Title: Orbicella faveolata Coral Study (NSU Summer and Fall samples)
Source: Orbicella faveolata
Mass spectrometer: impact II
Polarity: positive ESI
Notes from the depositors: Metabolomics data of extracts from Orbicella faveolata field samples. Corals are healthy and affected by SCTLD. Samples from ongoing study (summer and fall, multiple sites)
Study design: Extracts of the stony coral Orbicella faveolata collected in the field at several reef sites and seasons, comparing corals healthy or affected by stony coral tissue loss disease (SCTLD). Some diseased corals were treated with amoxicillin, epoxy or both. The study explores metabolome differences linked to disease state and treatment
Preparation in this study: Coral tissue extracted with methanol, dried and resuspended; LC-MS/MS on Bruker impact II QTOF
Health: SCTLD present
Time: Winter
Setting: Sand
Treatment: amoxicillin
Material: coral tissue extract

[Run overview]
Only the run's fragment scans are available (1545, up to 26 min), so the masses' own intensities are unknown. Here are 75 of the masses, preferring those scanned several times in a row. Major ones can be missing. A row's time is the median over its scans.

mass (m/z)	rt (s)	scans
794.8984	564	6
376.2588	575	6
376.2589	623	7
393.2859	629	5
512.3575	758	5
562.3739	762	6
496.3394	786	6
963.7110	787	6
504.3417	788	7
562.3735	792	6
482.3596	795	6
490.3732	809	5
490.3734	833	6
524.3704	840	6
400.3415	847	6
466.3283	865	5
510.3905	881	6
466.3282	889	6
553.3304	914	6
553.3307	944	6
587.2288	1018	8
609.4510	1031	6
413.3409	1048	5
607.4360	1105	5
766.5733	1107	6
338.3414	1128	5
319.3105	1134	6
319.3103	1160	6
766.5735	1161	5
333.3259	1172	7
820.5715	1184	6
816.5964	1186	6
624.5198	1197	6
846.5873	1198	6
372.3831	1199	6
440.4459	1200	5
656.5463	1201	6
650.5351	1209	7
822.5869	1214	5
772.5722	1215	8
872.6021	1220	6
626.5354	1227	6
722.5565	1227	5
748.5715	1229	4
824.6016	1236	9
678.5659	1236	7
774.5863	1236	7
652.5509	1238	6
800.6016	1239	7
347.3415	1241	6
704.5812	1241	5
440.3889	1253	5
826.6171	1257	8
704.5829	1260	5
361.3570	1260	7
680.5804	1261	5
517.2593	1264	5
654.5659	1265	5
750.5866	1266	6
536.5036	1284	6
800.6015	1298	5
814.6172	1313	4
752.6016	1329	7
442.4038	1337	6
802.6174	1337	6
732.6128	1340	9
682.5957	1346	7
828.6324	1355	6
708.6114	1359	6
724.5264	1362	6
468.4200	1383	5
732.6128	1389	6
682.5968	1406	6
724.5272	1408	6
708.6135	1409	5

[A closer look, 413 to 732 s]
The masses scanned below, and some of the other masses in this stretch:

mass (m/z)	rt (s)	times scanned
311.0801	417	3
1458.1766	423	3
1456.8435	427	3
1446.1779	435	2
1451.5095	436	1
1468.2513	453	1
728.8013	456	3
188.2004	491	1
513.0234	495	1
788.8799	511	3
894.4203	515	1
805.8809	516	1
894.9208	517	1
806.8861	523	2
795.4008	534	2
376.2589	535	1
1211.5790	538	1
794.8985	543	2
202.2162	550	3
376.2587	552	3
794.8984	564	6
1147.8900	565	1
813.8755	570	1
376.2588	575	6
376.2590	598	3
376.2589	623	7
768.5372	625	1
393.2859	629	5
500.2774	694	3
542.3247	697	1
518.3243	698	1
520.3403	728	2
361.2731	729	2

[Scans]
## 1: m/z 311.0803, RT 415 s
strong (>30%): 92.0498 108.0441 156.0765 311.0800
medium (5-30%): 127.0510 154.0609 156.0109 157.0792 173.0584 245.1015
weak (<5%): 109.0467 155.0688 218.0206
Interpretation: Level 2: Sulfadimethoxine | C12H14N4O4S | [M+H]+ | COc1cc(NS(=O)(=O)c2ccc(N)cc2)nc(OC)n1 Could also be Sulfadoxine (COc1ncnc(NS(=O)(=O)c2ccc(N)cc2)c1OC).
Assigned peaks: 92.0498 C6H6N+ | 108.0441 C6H6NO+ | 127.0510 C5H7N2O2+ (C7H8N2O2S lost) | 154.0609 C6H8N3O2+ (C6H7NO2S lost) | 156.0109 C6H6NO2S+ (C6H9N3O2 lost) | 156.0765 C6H10N3O2+ (C6H5NO2S lost) | 173.0584 C9H7N3O+• | 311.0800 C12H15N4O4S+ precursor

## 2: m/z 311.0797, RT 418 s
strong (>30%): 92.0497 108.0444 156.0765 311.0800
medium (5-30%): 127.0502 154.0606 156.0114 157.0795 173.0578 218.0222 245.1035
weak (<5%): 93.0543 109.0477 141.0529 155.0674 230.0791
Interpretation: C12H14N4O4S, seen as [M+H]+. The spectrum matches Sulfadimethoxine, COc1cc(NS(=O)(=O)c2ccc(N)cc2)nc(OC)n1 (MSI level 2). The spectrum does not separate it from Sulfadoxine (COc1ncnc(NS(=O)(=O)c2ccc(N)cc2)c1OC).
Assigned peaks: 92.0497 C6H6N+ | 108.0444 C6H6NO+ | 127.0502 C5H7N2O2+ (C7H8N2O2S lost) | 154.0606 C6H8N3O2+ (C6H7NO2S lost) | 156.0114 C6H6NO2S+ (C6H9N3O2 lost) | 156.0765 C6H10N3O2+ (C6H5NO2S lost) | 218.0222 C6H8N3O4S+ (C6H7N lost) | 245.1035 C12H13N4O2+ (H2O2S lost) | 311.0800 C12H15N4O4S+ precursor

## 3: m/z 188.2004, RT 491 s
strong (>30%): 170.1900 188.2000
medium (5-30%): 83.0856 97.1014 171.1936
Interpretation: [M+H]+ of C11H25NO; a weak lead is 1-aminoundecan-2-ol, CCCCCCCCCC(O)CN or something close to it.
Assigned peaks: 83.0856 C6H11+ | 97.1014 C7H13+ | 170.1900 C11H24N+ (H2O lost) | 188.2000 C11H26NO+ precursor

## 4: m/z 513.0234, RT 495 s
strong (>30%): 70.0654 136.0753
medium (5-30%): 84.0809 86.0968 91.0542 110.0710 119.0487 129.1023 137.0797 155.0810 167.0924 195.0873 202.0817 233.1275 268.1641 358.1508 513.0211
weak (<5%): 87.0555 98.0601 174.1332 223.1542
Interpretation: Low-mass fragments fit 167.0924 C7H11N4O+, 129.1023 C6H13N2O+, 110.0710 C5H8N3+, 91.0542 C7H7+, 86.0968 C5H12N+, 84.0809 C5H10N+, 70.0654 C4H8N+. Commonly read as 110.0710 (histidine immonium), 86.0968 (leucine or isoleucine immonium), 84.0809 (lysine or pipecolate immonium), though other structures fit.

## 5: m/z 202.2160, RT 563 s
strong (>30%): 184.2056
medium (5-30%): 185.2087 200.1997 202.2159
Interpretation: The ion is C12H28NO+.
Assigned peaks: 184.2056 C12H26N+ (H2O lost) | 202.2159 C12H28NO+ precursor
Structure candidates for C12H27NO [M+H]+, most likely first: 0.12 1-aminododecan-2-ol, CCCCCCCCCCC(O)CN | 0.05 12-aminododecan-1-ol, NCCCCCCCCCCCCO | 0.83 none of these

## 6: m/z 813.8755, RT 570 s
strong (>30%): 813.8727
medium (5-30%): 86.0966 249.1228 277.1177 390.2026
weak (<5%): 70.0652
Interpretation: Low-mass fragments fit 86.0966 C5H12N+, 70.0652 C4H8N+. Commonly read as 86.0966 (leucine or isoleucine immonium), 70.0652 (proline immonium), though other structures fit.

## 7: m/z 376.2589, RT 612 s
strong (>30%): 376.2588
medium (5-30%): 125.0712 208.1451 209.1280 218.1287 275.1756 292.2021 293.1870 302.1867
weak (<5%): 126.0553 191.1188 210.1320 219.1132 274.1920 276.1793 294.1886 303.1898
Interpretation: The ion is C21H34N3O3+. Class: Benzene and substituted derivatives.
Assigned peaks: 125.0712 C6H9N2O+ | 126.0553 C6H8NO2+ | 191.1188 C11H15N2O+ (C10H19NO2 lost) | 208.1451 C11H18N3O+ (C10H16O2 lost) | 209.1280 C11H17N2O2+ (C10H17NO lost) | 218.1287 C12H16N3O+ (C9H18O2 lost) | 219.1132 C12H15N2O2+ (C9H19NO lost) | 274.1920 C16H24N3O+ (C5H10O2 lost) | 275.1756 C16H23N2O2+ (C5H11NO lost) | 292.2021 C16H26N3O2+ (C5H8O lost) | 293.1870 C16H25N2O3+ (C5H9N lost) | 302.1867 C17H24N3O2+ (C4H10O lost) | 376.2588 C21H34N3O3+ precursor

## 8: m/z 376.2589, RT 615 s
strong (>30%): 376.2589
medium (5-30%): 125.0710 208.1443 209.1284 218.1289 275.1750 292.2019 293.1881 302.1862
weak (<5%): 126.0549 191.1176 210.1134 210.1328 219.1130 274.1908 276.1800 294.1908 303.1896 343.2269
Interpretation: The ion is C21H34N3O3+. Class: Benzene and substituted derivatives.
Assigned peaks: 125.0710 C6H9N2O+ | 126.0549 C6H8NO2+ | 191.1176 C11H15N2O+ (C10H19NO2 lost) | 208.1443 C11H18N3O+ (C10H16O2 lost) | 209.1284 C11H17N2O2+ (C10H17NO lost) | 210.1134 C11H16NO3+ (C10H18N2 lost) | 218.1289 C12H16N3O+ (C9H18O2 lost) | 219.1130 C12H15N2O2+ (C9H19NO lost) | 274.1908 C16H24N3O+ (C5H10O2 lost) | 275.1750 C16H23N2O2+ (C5H11NO lost) | 292.2019 C16H26N3O2+ (C5H8O lost) | 293.1881 C19H23N3+• | 302.1862 C17H24N3O2+ (C4H10O lost) | 376.2589 C21H34N3O3+ precursor

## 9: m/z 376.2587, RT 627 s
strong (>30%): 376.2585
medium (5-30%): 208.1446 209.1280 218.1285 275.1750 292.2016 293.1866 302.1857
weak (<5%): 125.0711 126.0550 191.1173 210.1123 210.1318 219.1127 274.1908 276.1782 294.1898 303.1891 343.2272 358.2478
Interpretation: The ion is C21H34N3O3+.
Assigned peaks: 125.0711 C6H9N2O+ | 126.0550 C6H8NO2+ | 191.1173 C11H15N2O+ (C10H19NO2 lost) | 208.1446 C11H18N3O+ (C10H16O2 lost) | 209.1280 C11H17N2O2+ (C10H17NO lost) | 210.1123 C11H16NO3+ (C10H18N2 lost) | 218.1285 C12H16N3O+ (C9H18O2 lost) | 219.1127 C12H15N2O2+ (C9H19NO lost) | 274.1908 C16H24N3O+ (C5H10O2 lost) | 275.1750 C16H23N2O2+ (C5H11NO lost) | 292.2016 C16H26N3O2+ (C5H8O lost) | 293.1866 C16H25N2O3+ (C5H9N lost) | 302.1857 C17H24N3O2+ (C4H10O lost) | 376.2585 C21H34N3O3+ precursor

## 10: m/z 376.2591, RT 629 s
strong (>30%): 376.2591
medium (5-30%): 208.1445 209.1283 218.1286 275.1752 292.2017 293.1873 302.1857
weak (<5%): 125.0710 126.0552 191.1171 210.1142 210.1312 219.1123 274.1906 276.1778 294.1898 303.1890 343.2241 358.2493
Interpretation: The ion is C21H34N3O3+.
Assigned peaks: 125.0710 C6H9N2O+ | 126.0552 C6H8NO2+ | 191.1171 C11H15N2O+ (C10H19NO2 lost) | 208.1445 C11H18N3O+ (C10H16O2 lost) | 209.1283 C11H17N2O2+ (C10H17NO lost) | 218.1286 C12H16N3O+ (C9H18O2 lost) | 219.1123 C12H15N2O2+ (C9H19NO lost) | 274.1906 C16H24N3O+ (C5H10O2 lost) | 275.1752 C16H23N2O2+ (C5H11NO lost) | 292.2017 C16H26N3O2+ (C5H8O lost) | 302.1857 C17H24N3O2+ (C4H10O lost) | 376.2591 C21H34N3O3+ precursor

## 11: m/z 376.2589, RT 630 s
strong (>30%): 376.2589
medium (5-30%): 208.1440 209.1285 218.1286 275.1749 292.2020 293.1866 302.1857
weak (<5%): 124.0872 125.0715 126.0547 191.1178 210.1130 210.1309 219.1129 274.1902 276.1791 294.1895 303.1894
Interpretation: The ion is C21H34N3O3+.
Assigned peaks: 125.0715 C6H9N2O+ | 126.0547 C6H8NO2+ | 191.1178 C11H15N2O+ (C10H19NO2 lost) | 208.1440 C11H18N3O+ (C10H16O2 lost) | 209.1285 C11H17N2O2+ (C10H17NO lost) | 210.1130 C11H16NO3+ (C10H18N2 lost) | 218.1286 C12H16N3O+ (C9H18O2 lost) | 219.1129 C12H15N2O2+ (C9H19NO lost) | 275.1749 C16H23N2O2+ (C5H11NO lost) | 292.2020 C16H26N3O2+ (C5H8O lost) | 293.1866 C16H25N2O3+ (C5H9N lost) | 302.1857 C17H24N3O2+ (C4H10O lost) | 376.2589 C21H34N3O3+ precursor

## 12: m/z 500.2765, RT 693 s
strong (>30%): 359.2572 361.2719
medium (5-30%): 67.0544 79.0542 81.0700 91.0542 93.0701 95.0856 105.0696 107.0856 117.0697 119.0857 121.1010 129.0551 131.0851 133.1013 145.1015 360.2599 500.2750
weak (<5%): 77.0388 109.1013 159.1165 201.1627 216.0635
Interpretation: Level 3: LPE 20:5 | C25H42NO7P | [M+H]+. Double-bond position and branching are not determined.
Assigned peaks: 67.0544 C5H7+ | 79.0542 C6H7+ | 81.0700 C6H9+ | 91.0542 C7H7+ | 93.0701 C7H9+ | 95.0856 C7H11+ | 105.0696 C8H9+ | 107.0856 C8H11+ | 109.1013 C8H13+ | 117.0697 C9H9+ | 119.0857 C9H11+ | 121.1010 C9H13+ | 129.0551 C6H9O3+ | 131.0851 C10H11+ | 133.1013 C10H13+ | 145.1015 C11H13+ | 359.2572 C23H35O3+ (C2H8NO4P lost) | 500.2750 C25H43NO7P+ precursor

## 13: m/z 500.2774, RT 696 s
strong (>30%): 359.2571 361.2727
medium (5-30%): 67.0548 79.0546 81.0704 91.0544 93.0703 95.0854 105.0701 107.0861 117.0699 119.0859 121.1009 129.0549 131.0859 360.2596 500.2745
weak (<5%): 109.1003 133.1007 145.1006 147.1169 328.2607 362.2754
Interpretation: [M+H]+ of LPE 20:5, C25H42NO7P (rule-based lipid annotation).
Assigned peaks: 67.0548 C5H7+ | 79.0546 C6H7+ | 81.0704 C6H9+ | 91.0544 C7H7+ | 93.0703 C7H9+ | 95.0854 C7H11+ | 105.0701 C8H9+ | 107.0861 C8H11+ | 117.0699 C9H9+ | 119.0859 C9H11+ | 121.1009 C9H13+ | 129.0549 C6H9O3+ | 131.0859 C10H11+ | 133.1007 C10H13+ | 145.1006 C11H13+ | 359.2571 C23H35O3+ (C2H8NO4P lost) | 361.2727 C23H37O3+ (C2H6NO4P lost) | 500.2745 C25H43NO7P+ precursor

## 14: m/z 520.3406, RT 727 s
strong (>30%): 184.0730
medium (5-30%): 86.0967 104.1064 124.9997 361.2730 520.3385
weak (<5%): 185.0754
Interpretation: lysophosphatidylcholine; LPC 18:2; C26H50NO7P; [M+H]+.
Assigned peaks: 86.0967 C5H12N+ | 104.1064 C5H14NO+ | 124.9997 C2H6O4P+ | 184.0730 C5H15NO4P+ | 361.2730 C23H37O3+ | 520.3385 C26H51NO7P+ precursor

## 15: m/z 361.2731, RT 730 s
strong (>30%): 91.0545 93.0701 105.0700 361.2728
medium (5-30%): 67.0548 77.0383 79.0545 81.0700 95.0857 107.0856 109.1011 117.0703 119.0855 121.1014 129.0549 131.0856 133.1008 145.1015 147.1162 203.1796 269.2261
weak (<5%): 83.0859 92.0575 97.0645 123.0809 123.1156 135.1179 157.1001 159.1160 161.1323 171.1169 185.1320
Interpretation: The ion is C23H37O3+.
Assigned peaks: 67.0548 C5H7+ | 77.0383 C6H5+ | 79.0545 C6H7+ | 81.0700 C6H9+ | 83.0859 C6H11+ | 91.0545 C7H7+ | 93.0701 C7H9+ | 95.0857 C7H11+ | 97.0645 C6H9O+ | 105.0700 C8H9+ | 107.0856 C8H11+ | 109.1011 C8H13+ | 117.0703 C9H9+ | 119.0855 C9H11+ | 121.1014 C9H13+ | 123.0809 C8H11O+ | 129.0549 C6H9O3+ | 131.0856 C10H11+ | 133.1008 C10H13+ | 145.1015 C11H13+ | 147.1162 C11H15+ | 159.1160 C12H15+ | 161.1323 C12H17+ | 171.1169 C13H15+ (C10H22O3 lost) | 185.1320 C14H17+ (C9H20O3 lost) | 203.1796 C15H23+ (C8H14O3 lost) | 269.2261 C20H29+ (C3H8O3 lost) | 361.2728 C23H37O3+ precursor

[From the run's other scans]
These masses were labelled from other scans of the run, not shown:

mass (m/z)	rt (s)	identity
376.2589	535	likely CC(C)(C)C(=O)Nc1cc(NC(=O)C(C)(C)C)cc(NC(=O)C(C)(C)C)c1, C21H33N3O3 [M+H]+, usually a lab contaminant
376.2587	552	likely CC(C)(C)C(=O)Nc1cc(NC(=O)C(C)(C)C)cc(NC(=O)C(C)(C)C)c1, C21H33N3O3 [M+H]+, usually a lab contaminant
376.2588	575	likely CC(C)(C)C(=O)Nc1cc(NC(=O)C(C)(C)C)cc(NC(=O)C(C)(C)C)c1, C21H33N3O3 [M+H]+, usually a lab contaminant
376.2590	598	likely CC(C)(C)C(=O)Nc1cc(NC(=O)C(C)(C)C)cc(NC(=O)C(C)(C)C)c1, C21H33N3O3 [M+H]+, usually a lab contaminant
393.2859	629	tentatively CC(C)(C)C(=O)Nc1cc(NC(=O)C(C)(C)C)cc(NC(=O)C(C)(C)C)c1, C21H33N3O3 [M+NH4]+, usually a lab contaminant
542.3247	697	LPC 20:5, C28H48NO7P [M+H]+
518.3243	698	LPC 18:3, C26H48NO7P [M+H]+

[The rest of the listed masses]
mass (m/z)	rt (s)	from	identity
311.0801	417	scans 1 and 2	putatively Sulfadimethoxine or an isomer, C12H14N4O4S [M+H]+, often an added standard
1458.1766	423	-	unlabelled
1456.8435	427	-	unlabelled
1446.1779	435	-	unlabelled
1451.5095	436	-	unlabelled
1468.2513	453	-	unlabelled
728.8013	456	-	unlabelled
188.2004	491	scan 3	tentatively 1-aminoundecan-2-ol or an isomer, C11H25NO [M+H]+
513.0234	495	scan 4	unlabelled
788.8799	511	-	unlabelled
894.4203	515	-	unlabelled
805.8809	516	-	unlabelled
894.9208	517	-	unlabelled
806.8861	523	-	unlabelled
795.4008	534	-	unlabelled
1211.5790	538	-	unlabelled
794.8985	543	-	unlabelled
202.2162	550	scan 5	C12H28NO+
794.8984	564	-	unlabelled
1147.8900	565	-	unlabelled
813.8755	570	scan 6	unlabelled
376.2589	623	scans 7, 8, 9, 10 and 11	C21H34N3O3+
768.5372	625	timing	probably [2M+NH4]+ of the molecule that gives 393.2859 (C21H33N3O3), usually a lab contaminant
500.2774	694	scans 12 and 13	LPE 20:5, C25H42NO7P [M+H]+
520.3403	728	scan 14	LPC 18:2, C26H50NO7P [M+H]+
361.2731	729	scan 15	C23H37O3+

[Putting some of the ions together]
- At 629 s, 2 masses probably come from one molecule, tentatively CC(C)(C)C(=O)Nc1cc(NC(=O)C(C)(C)C)cc(NC(=O)C(C)(C)C)c1 (C21H33N3O3), usually a lab contaminant: 393.2859 [M+NH4]+ and 768.5372 [2M+NH4]+.